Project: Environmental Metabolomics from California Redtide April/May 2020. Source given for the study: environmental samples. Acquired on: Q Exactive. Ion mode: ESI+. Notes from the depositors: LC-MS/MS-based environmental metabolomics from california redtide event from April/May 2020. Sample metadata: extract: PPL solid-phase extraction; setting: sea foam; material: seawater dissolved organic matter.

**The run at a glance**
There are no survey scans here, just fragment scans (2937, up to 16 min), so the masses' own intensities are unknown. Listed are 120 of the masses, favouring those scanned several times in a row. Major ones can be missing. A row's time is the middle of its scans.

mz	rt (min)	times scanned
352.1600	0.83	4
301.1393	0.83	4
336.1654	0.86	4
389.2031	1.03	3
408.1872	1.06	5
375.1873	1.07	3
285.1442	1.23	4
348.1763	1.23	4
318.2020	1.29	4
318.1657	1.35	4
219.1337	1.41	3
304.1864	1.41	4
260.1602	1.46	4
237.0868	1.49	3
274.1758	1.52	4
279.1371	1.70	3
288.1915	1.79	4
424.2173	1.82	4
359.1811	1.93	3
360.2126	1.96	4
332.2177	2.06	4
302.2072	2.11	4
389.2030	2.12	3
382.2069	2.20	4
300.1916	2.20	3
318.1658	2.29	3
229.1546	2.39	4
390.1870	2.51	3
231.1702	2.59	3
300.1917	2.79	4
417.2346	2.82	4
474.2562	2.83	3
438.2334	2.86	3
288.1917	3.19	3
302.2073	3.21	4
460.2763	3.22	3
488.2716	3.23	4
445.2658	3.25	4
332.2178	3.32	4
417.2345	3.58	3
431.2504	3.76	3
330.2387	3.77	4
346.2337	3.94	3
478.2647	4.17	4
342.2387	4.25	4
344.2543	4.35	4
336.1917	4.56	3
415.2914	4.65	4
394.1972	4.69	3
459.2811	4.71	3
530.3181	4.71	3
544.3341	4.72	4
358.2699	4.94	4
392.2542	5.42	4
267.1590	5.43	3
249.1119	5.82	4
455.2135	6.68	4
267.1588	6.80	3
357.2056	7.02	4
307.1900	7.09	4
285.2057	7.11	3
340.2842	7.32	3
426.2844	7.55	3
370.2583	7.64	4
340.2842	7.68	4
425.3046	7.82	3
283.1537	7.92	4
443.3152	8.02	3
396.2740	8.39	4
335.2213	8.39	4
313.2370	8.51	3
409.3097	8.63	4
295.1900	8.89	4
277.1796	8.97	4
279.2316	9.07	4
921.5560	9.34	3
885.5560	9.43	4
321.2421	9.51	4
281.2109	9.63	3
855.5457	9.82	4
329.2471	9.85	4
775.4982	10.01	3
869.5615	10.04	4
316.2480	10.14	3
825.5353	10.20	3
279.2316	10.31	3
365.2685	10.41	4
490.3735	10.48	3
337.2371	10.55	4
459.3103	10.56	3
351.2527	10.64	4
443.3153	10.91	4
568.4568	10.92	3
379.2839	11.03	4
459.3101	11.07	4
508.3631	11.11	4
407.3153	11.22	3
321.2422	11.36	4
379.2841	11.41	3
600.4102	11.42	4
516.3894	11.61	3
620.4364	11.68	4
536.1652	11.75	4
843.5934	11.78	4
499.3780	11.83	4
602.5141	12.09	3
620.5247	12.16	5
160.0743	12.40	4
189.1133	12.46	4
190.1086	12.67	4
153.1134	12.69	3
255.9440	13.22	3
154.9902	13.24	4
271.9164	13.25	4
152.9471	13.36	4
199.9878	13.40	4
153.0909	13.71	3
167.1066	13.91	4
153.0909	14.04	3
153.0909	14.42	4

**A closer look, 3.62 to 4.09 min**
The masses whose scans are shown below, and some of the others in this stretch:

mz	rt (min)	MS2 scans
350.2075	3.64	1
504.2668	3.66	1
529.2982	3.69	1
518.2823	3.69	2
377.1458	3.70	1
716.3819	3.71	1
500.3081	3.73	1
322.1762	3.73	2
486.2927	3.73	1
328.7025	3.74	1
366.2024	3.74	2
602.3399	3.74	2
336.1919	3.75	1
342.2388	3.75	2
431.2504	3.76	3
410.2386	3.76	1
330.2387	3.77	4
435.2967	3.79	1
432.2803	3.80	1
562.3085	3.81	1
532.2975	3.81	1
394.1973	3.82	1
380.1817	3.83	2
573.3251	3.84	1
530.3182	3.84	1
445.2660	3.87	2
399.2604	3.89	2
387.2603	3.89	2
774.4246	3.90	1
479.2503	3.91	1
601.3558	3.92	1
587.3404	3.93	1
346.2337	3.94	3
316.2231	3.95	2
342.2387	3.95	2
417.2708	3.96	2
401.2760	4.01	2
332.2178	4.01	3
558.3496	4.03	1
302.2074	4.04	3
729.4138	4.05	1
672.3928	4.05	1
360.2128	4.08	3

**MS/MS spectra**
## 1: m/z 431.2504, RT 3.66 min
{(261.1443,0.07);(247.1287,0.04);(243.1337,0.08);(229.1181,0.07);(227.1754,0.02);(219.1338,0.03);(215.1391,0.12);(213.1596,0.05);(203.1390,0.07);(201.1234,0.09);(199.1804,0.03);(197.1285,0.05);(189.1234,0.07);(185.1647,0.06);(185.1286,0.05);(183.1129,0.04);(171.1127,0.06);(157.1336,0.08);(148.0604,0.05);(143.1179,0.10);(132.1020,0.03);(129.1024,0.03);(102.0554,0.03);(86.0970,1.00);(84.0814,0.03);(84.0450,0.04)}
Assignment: Ion C19H35N4O7+, likely [M+H]+ of C19H34N4O7; structure open. Confidence 0.93.
Peaks: 261.1443 = C11H21N2O5+ | 247.1287 = C10H19N2O5+ | 243.1337 = C11H19N2O4+ | 229.1181 = C10H17N2O4+ | 215.1391 = C10H19N2O3+ | 213.1596 = C11H21N2O2+ | 203.1390 = C9H19N2O3+ | 201.1234 = C9H17N2O3+ | 197.1285 = C10H17N2O2+ | 189.1234 = C8H17N2O3+ | 185.1647 = C10H21N2O+ | 185.1286 = C9H17N2O2+ | 183.1129 = C9H15N2O2+ | 171.1127 = C8H15N2O2+ | 157.1336 = C8H17N2O+ | 148.0604 = C5H10NO4+ | 143.1179 = C7H15N2O+ | 86.0970 = C5H12N+

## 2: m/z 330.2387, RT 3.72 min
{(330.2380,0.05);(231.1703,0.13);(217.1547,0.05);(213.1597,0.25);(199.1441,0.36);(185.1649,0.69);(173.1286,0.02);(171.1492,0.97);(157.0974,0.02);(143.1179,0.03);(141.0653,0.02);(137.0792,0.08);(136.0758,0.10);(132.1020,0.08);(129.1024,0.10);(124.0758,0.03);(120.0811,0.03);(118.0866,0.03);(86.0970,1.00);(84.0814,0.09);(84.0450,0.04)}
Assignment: Ion C16H32N3O4+, likely [M+H]+ of C16H31N3O4; structure open. Confidence 0.97.
Peaks: 330.2380 = C16H32N3O4+ (precursor) | 231.1703 = C11H23N2O3+ (C5H9NO lost) | 217.1547 = C10H21N2O3+ | 213.1597 = C11H21N2O2+ | 199.1441 = C10H19N2O2+ | 185.1649 = C10H21N2O+ | 171.1492 = C9H19N2O+ | 136.0758 = C8H10NO+ | 132.1020 = C6H14NO2+ | 129.1024 = C6H13N2O+ | 86.0970 = C5H12N+ | 84.0814 = C5H10N+ | 84.0450 = C4H6NO+
Ranked candidates for C16H31N3O4 [M+H]+: Leu-Val-Val, CC(C)CC(N)C(=O)NC(C(=O)NC(C(=O)O)C(C)C)C(C)C: 8% | Ile-Val-Val, CCC(C)C(N)C(=O)NC(C(=O)NC(C(=O)O)C(C)C)C(C)C: 4% | something else: 88%

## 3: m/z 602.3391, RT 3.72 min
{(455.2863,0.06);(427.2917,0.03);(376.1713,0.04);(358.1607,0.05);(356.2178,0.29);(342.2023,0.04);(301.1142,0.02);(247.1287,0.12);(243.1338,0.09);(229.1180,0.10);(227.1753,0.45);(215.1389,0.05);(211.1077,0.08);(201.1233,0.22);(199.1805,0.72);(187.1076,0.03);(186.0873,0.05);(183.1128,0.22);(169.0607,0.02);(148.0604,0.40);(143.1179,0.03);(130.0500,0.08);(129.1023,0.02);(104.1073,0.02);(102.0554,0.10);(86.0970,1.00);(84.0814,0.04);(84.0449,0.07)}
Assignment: Ion C27H48N5O10+, likely [M+H]+ of C27H47N5O10; structure open. Confidence 1.00.
Peaks: 376.1713 = C15H26N3O8+ | 358.1607 = C15H24N3O7+ | 356.2178 = C17H30N3O5+ | 247.1287 = C10H19N2O5+ | 243.1338 = C11H19N2O4+ | 229.1180 = C10H17N2O4+ | 227.1753 = C12H23N2O2+ | 215.1389 = C10H19N2O3+ | 211.1077 = C10H15N2O3+ | 201.1233 = C9H17N2O3+ | 199.1805 = C11H23N2O+ | 186.0873 = C7H12N3O3+ | 183.1128 = C9H15N2O2+ | 148.0604 = C5H10NO4+ | 130.0500 = C5H8NO3+ | 102.0554 = C4H8NO2+ | 86.0970 = C5H12N+ | 84.0449 = C4H6NO+

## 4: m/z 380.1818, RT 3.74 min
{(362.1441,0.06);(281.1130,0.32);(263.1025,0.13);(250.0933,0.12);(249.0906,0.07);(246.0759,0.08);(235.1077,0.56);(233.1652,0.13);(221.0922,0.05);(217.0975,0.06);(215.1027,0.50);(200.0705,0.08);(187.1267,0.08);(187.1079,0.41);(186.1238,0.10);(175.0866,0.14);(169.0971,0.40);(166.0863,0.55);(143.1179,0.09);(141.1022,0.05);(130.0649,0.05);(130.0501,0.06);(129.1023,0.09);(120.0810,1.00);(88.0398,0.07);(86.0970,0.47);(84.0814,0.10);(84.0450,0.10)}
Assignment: Ion C18H26N3O6+, likely [M+H]+ of C18H25N3O6; structure open. Confidence 0.97.
Peaks: 281.1130 = C13H17N2O5+ (C5H9NO lost) | 263.1025 = C13H15N2O4+ | 249.0906 = C17H13O2+ | 246.0759 = C13H12NO4+ | 235.1077 = C12H15N2O3+ | 233.1652 = C14H21N2O+ | 221.0922 = C11H13N2O3+ | 217.0975 = C12H13N2O2+ | 215.1027 = C9H15N2O4+ | 200.0705 = C12H10NO2+ | 187.1079 = C8H15N2O3+ | 186.1238 = C8H16N3O2+ | 175.0866 = C10H11N2O+ | 169.0971 = C8H13N2O2+ | 166.0863 = C9H12NO2+ | 143.1179 = C7H15N2O+ | 141.1022 = C7H13N2O+ | 130.0649 = C9H8N+ | 130.0501 = C5H8NO3+ | 129.1023 = C6H13N2O+ | 120.0810 = C8H10N+ | 88.0398 = C3H6NO2+ | 86.0970 = C5H12N+ | 84.0814 = C5H10N+ | 84.0450 = C4H6NO+
Ranked candidates for C18H25N3O6 [M+H]+: Val-Asp-Phe, CC(C)C(N)C(=O)NC(CC(=O)O)C(=O)NC(Cc1ccccc1)C(=O)O: 43% | something else: 57%

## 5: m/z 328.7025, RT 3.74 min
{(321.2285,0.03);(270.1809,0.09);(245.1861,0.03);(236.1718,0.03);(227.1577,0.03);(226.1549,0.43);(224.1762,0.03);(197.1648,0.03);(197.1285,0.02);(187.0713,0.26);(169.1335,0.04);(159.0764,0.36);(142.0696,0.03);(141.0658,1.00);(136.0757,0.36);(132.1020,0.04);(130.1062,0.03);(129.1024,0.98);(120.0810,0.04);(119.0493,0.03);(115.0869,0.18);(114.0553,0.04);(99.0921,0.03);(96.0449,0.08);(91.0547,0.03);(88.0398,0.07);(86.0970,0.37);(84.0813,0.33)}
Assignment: By mass alone: 115.0869 C5H11N2O+, 96.0449 C5H6NO+, 88.0398 C3H6NO2+, 86.0970 C5H12N+, 84.0813 C5H10N+.

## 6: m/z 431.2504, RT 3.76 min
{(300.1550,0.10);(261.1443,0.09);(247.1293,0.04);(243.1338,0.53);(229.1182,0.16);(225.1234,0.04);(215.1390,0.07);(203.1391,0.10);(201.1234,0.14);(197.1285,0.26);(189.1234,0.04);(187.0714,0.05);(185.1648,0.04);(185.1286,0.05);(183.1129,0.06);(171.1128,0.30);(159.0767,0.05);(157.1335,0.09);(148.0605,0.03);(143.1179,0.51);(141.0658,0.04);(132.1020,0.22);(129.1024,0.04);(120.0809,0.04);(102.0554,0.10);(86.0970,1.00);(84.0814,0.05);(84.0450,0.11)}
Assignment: Ion C19H35N4O7+, likely [M+H]+ of C19H34N4O7; structure open. Confidence 0.93.
Peaks: 300.1550 = C13H22N3O5+ | 261.1443 = C11H21N2O5+ | 243.1338 = C11H19N2O4+ | 229.1182 = C10H17N2O4+ | 215.1390 = C10H19N2O3+ | 203.1391 = C9H19N2O3+ | 201.1234 = C9H17N2O3+ | 197.1285 = C10H17N2O2+ | 189.1234 = C8H17N2O3+ | 187.0714 = C7H11N2O4+ | 185.1648 = C10H21N2O+ | 185.1286 = C9H17N2O2+ | 183.1129 = C9H15N2O2+ | 171.1128 = C8H15N2O2+ | 159.0767 = C6H11N2O3+ | 157.1335 = C8H17N2O+ | 143.1179 = C7H15N2O+ | 141.0658 = C6H9N2O2+ | 132.1020 = C6H14NO2+ | 129.1024 = C6H13N2O+ | 102.0554 = C4H8NO2+ | 86.0970 = C5H12N+ | 84.0814 = C5H10N+ | 84.0450 = C4H6NO+

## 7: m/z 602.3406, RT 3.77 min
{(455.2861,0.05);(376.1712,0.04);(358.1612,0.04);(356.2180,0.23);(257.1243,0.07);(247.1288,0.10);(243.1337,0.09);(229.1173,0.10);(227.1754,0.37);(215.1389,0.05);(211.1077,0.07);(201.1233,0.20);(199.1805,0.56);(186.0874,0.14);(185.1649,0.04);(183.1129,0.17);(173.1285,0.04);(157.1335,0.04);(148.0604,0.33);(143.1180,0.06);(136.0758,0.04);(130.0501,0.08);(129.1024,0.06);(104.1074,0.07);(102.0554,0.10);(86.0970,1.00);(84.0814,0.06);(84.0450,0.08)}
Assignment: Ion C27H48N5O10+, likely [M+H]+ of C27H47N5O10; structure open. Confidence 1.00.
Peaks: 376.1712 = C15H26N3O8+ | 358.1612 = C15H24N3O7+ | 356.2180 = C17H30N3O5+ | 247.1288 = C10H19N2O5+ | 243.1337 = C11H19N2O4+ | 227.1754 = C12H23N2O2+ | 215.1389 = C10H19N2O3+ | 211.1077 = C10H15N2O3+ | 201.1233 = C9H17N2O3+ | 199.1805 = C11H23N2O+ | 186.0874 = C7H12N3O3+ | 183.1129 = C9H15N2O2+ | 173.1285 = C8H17N2O2+ | 148.0604 = C5H10NO4+ | 143.1180 = C7H15N2O+ | 130.0501 = C5H8NO3+ | 129.1024 = C6H13N2O+ | 104.1074 = C5H14NO+ | 102.0554 = C4H8NO2+ | 86.0970 = C5H12N+ | 84.0814 = C5H10N+ | 84.0450 = C4H6NO+

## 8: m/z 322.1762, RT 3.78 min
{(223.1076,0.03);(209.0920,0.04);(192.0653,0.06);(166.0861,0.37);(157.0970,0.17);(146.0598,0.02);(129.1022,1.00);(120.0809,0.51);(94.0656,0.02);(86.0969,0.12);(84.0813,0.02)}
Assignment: Ion C16H24N3O4+, likely [M+H]+ of C16H23N3O4; structure open. Confidence 0.99.
Peaks: 209.0920 = C10H13N2O3+ | 192.0653 = C10H10NO3+ | 166.0861 = C9H12NO2+ | 157.0970 = C7H13N2O2+ | 129.1022 = C6H13N2O+ | 120.0809 = C8H10N+ | 86.0969 = C5H12N+

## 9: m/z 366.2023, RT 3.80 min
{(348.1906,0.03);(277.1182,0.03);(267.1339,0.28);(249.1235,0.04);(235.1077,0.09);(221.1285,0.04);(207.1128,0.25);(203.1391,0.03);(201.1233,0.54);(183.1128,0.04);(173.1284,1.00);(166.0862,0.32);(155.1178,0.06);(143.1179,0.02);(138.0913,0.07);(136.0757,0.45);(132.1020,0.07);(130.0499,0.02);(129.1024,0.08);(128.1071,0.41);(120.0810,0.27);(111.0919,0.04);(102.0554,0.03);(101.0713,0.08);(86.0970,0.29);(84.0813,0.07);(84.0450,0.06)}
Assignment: Ion C18H28N3O5+, likely [M+H]+ of C18H27N3O5; structure open. Confidence 0.99.
Peaks: 267.1339 = C13H19N2O4+ (C5H9NO lost) | 249.1235 = C13H17N2O3+ | 235.1077 = C12H15N2O3+ | 221.1285 = C12H17N2O2+ | 207.1128 = C11H15N2O2+ | 201.1233 = C9H17N2O3+ | 173.1284 = C8H17N2O2+ | 166.0862 = C9H12NO2+ | 155.1178 = C8H15N2O+ | 138.0913 = C8H12NO+ | 136.0757 = C8H10NO+ | 132.1020 = C6H14NO2+ | 129.1024 = C6H13N2O+ | 128.1071 = C7H14NO+ | 120.0810 = C8H10N+ | 101.0713 = C4H9N2O+ | 86.0970 = C5H12N+ | 84.0813 = C5H10N+ | 84.0450 = C4H6NO+
Ranked candidates for C18H27N3O5 [M+H]+: Val-Thr-Phe, CC(C)C(N)C(=O)NC(C(=O)NC(Cc1ccccc1)C(=O)O)C(C)O: 44% | something else: 56%

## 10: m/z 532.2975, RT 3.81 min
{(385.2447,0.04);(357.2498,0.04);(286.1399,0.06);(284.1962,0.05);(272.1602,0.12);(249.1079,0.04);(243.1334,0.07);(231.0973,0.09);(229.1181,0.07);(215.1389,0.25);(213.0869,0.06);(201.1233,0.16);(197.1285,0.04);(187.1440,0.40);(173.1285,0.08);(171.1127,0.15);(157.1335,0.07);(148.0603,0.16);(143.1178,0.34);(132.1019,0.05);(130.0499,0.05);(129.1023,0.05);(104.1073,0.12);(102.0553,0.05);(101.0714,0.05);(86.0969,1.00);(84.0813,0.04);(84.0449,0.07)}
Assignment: Ion C23H42N5O9+, likely [M+H]+ of C23H41N5O9; structure open. Confidence 0.99.
Peaks: 286.1399 = C12H20N3O5+ | 284.1962 = C14H26N3O3+ | 272.1602 = C12H22N3O4+ | 249.1079 = C9H17N2O6+ | 243.1334 = C11H19N2O4+ | 231.0973 = C9H15N2O5+ | 229.1181 = C10H17N2O4+ | 215.1389 = C10H19N2O3+ | 213.0869 = C9H13N2O4+ | 201.1233 = C9H17N2O3+ | 197.1285 = C10H17N2O2+ | 187.1440 = C9H19N2O2+ | 173.1285 = C8H17N2O2+ | 171.1127 = C8H15N2O2+ | 157.1335 = C8H17N2O+ | 148.0603 = C5H10NO4+ | 143.1178 = C7H15N2O+ | 132.1019 = C6H14NO2+ | 130.0499 = C5H8NO3+ | 129.1023 = C6H13N2O+ | 104.1073 = C5H14NO+ | 102.0553 = C4H8NO2+ | 101.0714 = C4H9N2O+ | 86.0969 = C5H12N+ | 84.0813 = C5H10N+ | 84.0449 = C4H6NO+

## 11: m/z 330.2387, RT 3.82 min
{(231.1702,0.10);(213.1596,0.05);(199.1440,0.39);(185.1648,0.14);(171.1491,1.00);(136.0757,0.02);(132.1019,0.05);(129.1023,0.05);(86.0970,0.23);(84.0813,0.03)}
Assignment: Ion C16H32N3O4+, likely [M+H]+ of C16H31N3O4; structure open. Confidence 1.00.
Peaks: 231.1702 = C11H23N2O3+ (C5H9NO lost) | 213.1596 = C11H21N2O2+ | 199.1440 = C10H19N2O2+ | 185.1648 = C10H21N2O+ | 171.1491 = C9H19N2O+ | 132.1019 = C6H14NO2+ | 129.1023 = C6H13N2O+ | 86.0970 = C5H12N+
Ranked candidates for C16H31N3O4 [M+H]+: Val-Val-Ile, CCC(C)C(NC(=O)C(NC(=O)C(N)C(C)C)C(C)C)C(=O)O: 25% | Val-Val-Leu, CC(C)CC(NC(=O)C(NC(=O)C(N)C(C)C)C(C)C)C(=O)O: 16% | something else: 59%

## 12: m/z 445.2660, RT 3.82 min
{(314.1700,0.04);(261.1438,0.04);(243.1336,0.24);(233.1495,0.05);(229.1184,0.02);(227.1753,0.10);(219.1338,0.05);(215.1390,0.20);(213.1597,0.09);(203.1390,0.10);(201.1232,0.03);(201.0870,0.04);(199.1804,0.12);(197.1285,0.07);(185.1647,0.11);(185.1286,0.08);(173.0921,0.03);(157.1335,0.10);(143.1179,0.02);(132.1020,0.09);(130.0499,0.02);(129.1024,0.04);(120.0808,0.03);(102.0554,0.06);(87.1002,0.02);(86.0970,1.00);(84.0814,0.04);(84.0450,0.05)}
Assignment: Ion C20H37N4O7+, likely [M+H]+ of C20H36N4O7; structure open. Confidence 0.96.
Peaks: 243.1336 = C11H19N2O4+ | 233.1495 = C10H21N2O4+ | 227.1753 = C12H23N2O2+ | 219.1338 = C9H19N2O4+ | 215.1390 = C10H19N2O3+ | 213.1597 = C11H21N2O2+ | 203.1390 = C9H19N2O3+ | 199.1804 = C11H23N2O+ | 197.1285 = C10H17N2O2+ | 185.1647 = C10H21N2O+ | 185.1286 = C9H17N2O2+ | 157.1335 = C8H17N2O+ | 132.1020 = C6H14NO2+ | 102.0554 = C4H8NO2+ | 86.0970 = C5H12N+ | 84.0814 = C5H10N+ | 84.0450 = C4H6NO+

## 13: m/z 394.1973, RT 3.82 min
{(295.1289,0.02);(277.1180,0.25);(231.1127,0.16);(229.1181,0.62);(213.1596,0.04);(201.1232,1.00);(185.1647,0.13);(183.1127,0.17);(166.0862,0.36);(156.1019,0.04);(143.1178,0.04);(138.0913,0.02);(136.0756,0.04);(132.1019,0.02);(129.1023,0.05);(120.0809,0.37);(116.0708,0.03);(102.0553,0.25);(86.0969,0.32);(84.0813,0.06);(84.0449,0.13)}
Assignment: Level 3: C19H27N3O6 | [M+H]+ | Glu-Val-Phe or isomer | CC(C)C(NC(=O)C(N)CCC(=O)O)C(=O)NC(Cc1ccccc1)C(=O)O. (Polypeptides).
Peaks: 229.1181 = C10H17N2O4+ | 201.1232 = C9H17N2O3+ | 185.1647 = C10H21N2O+ | 183.1127 = C9H15N2O2+ | 166.0862 = C9H12NO2+ | 156.1019 = C8H14NO2+ | 143.1178 = C7H15N2O+ | 138.0913 = C8H12NO+ | 136.0756 = C8H10NO+ | 129.1023 = C6H13N2O+ | 120.0809 = C8H10N+ | 116.0708 = C5H10NO2+ | 102.0553 = C4H8NO2+ | 86.0969 = C5H12N+ | 84.0813 = C5H10N+ | 84.0449 = C4H6NO+

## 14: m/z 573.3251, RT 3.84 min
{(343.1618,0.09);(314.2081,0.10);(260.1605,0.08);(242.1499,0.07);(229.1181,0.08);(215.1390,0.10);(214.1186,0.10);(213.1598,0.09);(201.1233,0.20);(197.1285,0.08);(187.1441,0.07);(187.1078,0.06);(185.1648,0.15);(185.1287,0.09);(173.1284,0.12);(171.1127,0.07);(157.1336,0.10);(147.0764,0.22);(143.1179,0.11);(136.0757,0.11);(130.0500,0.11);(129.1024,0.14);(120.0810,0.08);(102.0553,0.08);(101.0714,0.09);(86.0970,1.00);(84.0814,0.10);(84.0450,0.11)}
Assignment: Ion formula probably C25H45N6O9+. A better scan would help confirm this. Confidence 0.61.
Peaks: 343.1618 = C14H23N4O6+ | 314.2081 = C15H28N3O4+ | 260.1605 = C11H22N3O4+ | 242.1499 = C11H20N3O3+ | 229.1181 = C10H17N2O4+ | 215.1390 = C10H19N2O3+ | 214.1186 = C9H16N3O3+ | 213.1598 = C11H21N2O2+ | 201.1233 = C9H17N2O3+ | 197.1285 = C10H17N2O2+ | 187.1441 = C9H19N2O2+ | 187.1078 = C8H15N2O3+ | 185.1648 = C10H21N2O+ | 185.1287 = C9H17N2O2+ | 173.1284 = C8H17N2O2+ | 171.1127 = C8H15N2O2+ | 157.1336 = C8H17N2O+ | 147.0764 = C5H11N2O3+ | 143.1179 = C7H15N2O+ | 136.0757 = C8H10NO+ | 130.0500 = C5H8NO3+ | 129.1024 = C6H13N2O+ | 120.0810 = C8H10N+ | 102.0553 = C4H8NO2+ | 101.0714 = C4H9N2O+ | 86.0970 = C5H12N+ | 84.0814 = C5H10N+ | 84.0450 = C4H6NO+

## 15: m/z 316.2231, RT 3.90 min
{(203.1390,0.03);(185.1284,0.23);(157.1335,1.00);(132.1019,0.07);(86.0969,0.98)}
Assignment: Ion C15H30N3O4+, likely [M+H]+ of C15H29N3O4; structure open. Confidence 1.00.
Peaks: 185.1284 = C9H17N2O2+ | 157.1335 = C8H17N2O+ | 132.1019 = C6H14NO2+ | 86.0969 = C5H12N+
Ranked candidates for C15H29N3O4 [M+H]+: Ala-Ile-Ile, CCC(C)C(NC(=O)C(NC(=O)C(C)N)C(C)CC)C(=O)O: 8% | Ala-Ile-Leu, CCC(C)C(NC(=O)C(C)N)C(=O)NC(CC(C)C)C(=O)O: 6% | Ala-Leu-Ile, CCC(C)C(NC(=O)C(CC(C)C)NC(=O)C(C)N)C(=O)O: 5% | Ala-Leu-Leu, CC(C)CC(NC(=O)C(CC(C)C)NC(=O)C(C)N)C(=O)O: 3% | something else: 78%

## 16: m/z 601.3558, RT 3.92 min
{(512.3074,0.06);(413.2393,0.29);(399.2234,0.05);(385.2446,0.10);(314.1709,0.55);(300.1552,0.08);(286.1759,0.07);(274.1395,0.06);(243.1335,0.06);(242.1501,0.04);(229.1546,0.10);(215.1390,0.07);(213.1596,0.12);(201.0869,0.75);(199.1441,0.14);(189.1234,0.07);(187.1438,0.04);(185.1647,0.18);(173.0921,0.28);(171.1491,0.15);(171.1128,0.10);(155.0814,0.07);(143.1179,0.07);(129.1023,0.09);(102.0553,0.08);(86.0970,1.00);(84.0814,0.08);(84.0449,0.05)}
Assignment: Ion C27H49N6O9+, likely [M+H]+ of C27H48N6O9; structure open. Confidence 0.99.
Peaks: 512.3074 = C24H42N5O7+ (C3H7NO2 lost) | 413.2393 = C19H33N4O6+ | 399.2234 = C18H31N4O6+ | 314.1709 = C14H24N3O5+ | 300.1552 = C13H22N3O5+ | 286.1759 = C13H24N3O4+ | 274.1395 = C11H20N3O5+ | 243.1335 = C11H19N2O4+ | 242.1501 = C11H20N3O3+ | 229.1546 = C11H21N2O3+ | 215.1390 = C10H19N2O3+ | 213.1596 = C11H21N2O2+ | 201.0869 = C8H13N2O4+ | 199.1441 = C10H19N2O2+ | 189.1234 = C8H17N2O3+ | 187.1438 = C9H19N2O2+ | 185.1647 = C10H21N2O+ | 173.0921 = C7H13N2O3+ | 171.1491 = C9H19N2O+ | 171.1128 = C8H15N2O2+ | 155.0814 = C7H11N2O2+ | 143.1179 = C7H15N2O+ | 129.1023 = C6H13N2O+ | 102.0553 = C4H8NO2+ | 86.0970 = C5H12N+ | 84.0814 = C5H10N+ | 84.0449 = C4H6NO+

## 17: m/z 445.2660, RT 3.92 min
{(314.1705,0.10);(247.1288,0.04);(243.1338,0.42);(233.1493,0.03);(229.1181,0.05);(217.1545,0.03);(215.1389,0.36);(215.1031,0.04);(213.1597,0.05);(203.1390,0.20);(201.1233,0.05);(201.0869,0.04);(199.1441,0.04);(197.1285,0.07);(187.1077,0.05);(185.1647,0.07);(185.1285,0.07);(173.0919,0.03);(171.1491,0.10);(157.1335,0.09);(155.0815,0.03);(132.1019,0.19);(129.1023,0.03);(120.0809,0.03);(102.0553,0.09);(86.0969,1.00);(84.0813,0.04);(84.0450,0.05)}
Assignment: Ion C20H37N4O7+, likely [M+H]+ of C20H36N4O7; structure open. Confidence 0.96.
Peaks: 314.1705 = C14H24N3O5+ | 247.1288 = C10H19N2O5+ | 243.1338 = C11H19N2O4+ | 229.1181 = C10H17N2O4+ | 215.1389 = C10H19N2O3+ | 213.1597 = C11H21N2O2+ | 203.1390 = C9H19N2O3+ | 201.1233 = C9H17N2O3+ | 201.0869 = C8H13N2O4+ | 199.1441 = C10H19N2O2+ | 197.1285 = C10H17N2O2+ | 187.1077 = C8H15N2O3+ | 185.1647 = C10H21N2O+ | 185.1285 = C9H17N2O2+ | 171.1491 = C9H19N2O+ | 157.1335 = C8H17N2O+ | 132.1019 = C6H14NO2+ | 102.0553 = C4H8NO2+ | 86.0969 = C5H12N+ | 84.0450 = C4H6NO+

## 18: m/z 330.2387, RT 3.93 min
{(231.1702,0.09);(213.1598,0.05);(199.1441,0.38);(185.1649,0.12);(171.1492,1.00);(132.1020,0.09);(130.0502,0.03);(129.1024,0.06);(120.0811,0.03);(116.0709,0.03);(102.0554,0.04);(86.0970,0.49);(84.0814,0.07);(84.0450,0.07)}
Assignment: Ion C16H32N3O4+, likely [M+H]+ of C16H31N3O4; structure open. Confidence 0.97.
Peaks: 231.1702 = C11H23N2O3+ (C5H9NO lost) | 213.1598 = C11H21N2O2+ | 199.1441 = C10H19N2O2+ | 185.1649 = C10H21N2O+ | 171.1492 = C9H19N2O+ | 132.1020 = C6H14NO2+ | 129.1024 = C6H13N2O+ | 86.0970 = C5H12N+ | 84.0814 = C5H10N+ | 84.0450 = C4H6NO+
Ranked candidates for C16H31N3O4 [M+H]+: Val-Val-Ile, CCC(C)C(NC(=O)C(NC(=O)C(N)C(C)C)C(C)C)C(=O)O: 25% | Val-Val-Leu, CC(C)CC(NC(=O)C(NC(=O)C(N)C(C)C)C(C)C)C(=O)O: 16% | something else: 59%

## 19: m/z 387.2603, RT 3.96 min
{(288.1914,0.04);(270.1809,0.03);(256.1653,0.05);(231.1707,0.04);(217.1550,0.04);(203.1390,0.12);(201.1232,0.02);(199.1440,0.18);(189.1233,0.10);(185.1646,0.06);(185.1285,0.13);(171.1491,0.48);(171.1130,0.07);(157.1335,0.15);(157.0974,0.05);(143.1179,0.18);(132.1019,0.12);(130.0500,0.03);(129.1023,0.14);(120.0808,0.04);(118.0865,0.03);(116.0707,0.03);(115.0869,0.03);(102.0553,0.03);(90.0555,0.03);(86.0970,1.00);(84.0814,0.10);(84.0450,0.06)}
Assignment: Ion C18H35N4O5+, likely [M+H]+ of C18H34N4O5; structure open. Confidence 0.96. Likely class: Polypeptides.
Peaks: 256.1653 = C12H22N3O3+ | 203.1390 = C9H19N2O3+ | 199.1440 = C10H19N2O2+ | 189.1233 = C8H17N2O3+ | 185.1646 = C10H21N2O+ | 185.1285 = C9H17N2O2+ | 171.1491 = C9H19N2O+ | 171.1130 = C8H15N2O2+ | 157.1335 = C8H17N2O+ | 157.0974 = C7H13N2O2+ | 143.1179 = C7H15N2O+ | 132.1019 = C6H14NO2+ | 129.1023 = C6H13N2O+ | 86.0970 = C5H12N+ | 84.0814 = C5H10N+ | 84.0450 = C4H6NO+

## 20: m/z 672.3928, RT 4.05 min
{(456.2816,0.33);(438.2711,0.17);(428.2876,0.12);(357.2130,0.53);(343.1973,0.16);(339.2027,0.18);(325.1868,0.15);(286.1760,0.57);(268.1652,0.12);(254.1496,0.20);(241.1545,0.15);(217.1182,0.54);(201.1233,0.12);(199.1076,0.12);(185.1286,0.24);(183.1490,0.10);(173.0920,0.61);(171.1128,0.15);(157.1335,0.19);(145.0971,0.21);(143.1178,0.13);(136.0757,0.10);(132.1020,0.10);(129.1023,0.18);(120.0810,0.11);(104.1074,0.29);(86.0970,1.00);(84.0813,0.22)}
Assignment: Ion C30H54N7O10+, likely [M+H]+ of C30H53N7O10; structure open. Confidence 0.94.
Peaks: 428.2876 = C20H38N5O5+ | 286.1760 = C13H24N3O4+ | 268.1652 = C13H22N3O3+ | 254.1496 = C12H20N3O3+ | 241.1545 = C12H21N2O3+ | 217.1182 = C9H17N2O4+ | 201.1233 = C9H17N2O3+ | 199.1076 = C9H15N2O3+ | 185.1286 = C9H17N2O2+ | 183.1490 = C10H19N2O+ | 173.0920 = C7H13N2O3+ | 171.1128 = C8H15N2O2+ | 157.1335 = C8H17N2O+ | 143.1178 = C7H15N2O+ | 136.0757 = C8H10NO+ | 132.1020 = C6H14NO2+ | 129.1023 = C6H13N2O+ | 120.0810 = C8H10N+ | 104.1074 = C5H14NO+ | 86.0970 = C5H12N+ | 84.0813 = C5H10N+

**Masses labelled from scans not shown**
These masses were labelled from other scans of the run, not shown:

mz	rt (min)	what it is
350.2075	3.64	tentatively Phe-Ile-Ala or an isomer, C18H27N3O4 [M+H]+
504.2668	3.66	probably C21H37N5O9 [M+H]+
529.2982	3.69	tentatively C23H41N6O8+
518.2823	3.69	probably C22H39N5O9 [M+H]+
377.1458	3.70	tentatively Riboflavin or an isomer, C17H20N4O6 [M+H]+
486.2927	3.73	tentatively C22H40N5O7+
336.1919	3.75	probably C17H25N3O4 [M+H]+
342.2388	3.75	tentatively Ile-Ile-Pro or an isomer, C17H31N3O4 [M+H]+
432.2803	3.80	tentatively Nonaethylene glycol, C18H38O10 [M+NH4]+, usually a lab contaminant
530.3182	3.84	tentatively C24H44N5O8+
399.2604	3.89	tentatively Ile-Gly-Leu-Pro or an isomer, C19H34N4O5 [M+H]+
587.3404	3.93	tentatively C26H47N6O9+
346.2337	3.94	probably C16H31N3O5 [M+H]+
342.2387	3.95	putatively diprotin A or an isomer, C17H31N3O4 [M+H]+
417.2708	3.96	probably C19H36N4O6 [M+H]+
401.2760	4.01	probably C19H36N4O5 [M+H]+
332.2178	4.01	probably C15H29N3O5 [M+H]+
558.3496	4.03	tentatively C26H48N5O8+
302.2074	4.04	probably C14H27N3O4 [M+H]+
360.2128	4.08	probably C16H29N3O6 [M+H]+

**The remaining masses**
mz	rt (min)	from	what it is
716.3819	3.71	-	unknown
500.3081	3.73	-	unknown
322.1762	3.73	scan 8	probably C16H23N3O4 [M+H]+
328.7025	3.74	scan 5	unknown
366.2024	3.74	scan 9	probably C18H27N3O5 [M+H]+
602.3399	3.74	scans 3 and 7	probably C27H47N5O10 [M+H]+
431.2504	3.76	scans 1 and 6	probably C19H34N4O7 [M+H]+
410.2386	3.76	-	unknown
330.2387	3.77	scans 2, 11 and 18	probably C16H31N3O4 [M+H]+
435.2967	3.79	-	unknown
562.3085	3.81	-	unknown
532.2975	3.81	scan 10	probably C23H41N5O9 [M+H]+
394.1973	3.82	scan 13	tentatively Glu-Val-Phe or an isomer, C19H27N3O6 [M+H]+
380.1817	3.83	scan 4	probably C18H25N3O6 [M+H]+
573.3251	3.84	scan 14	tentatively C25H45N6O9+
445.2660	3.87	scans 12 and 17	probably C20H36N4O7 [M+H]+
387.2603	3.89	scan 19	probably C18H34N4O5 [M+H]+
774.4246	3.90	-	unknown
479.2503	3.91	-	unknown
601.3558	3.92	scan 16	probably C27H48N6O9 [M+H]+
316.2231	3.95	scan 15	probably C15H29N3O4 [M+H]+
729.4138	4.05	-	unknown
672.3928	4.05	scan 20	probably C30H53N7O10 [M+H]+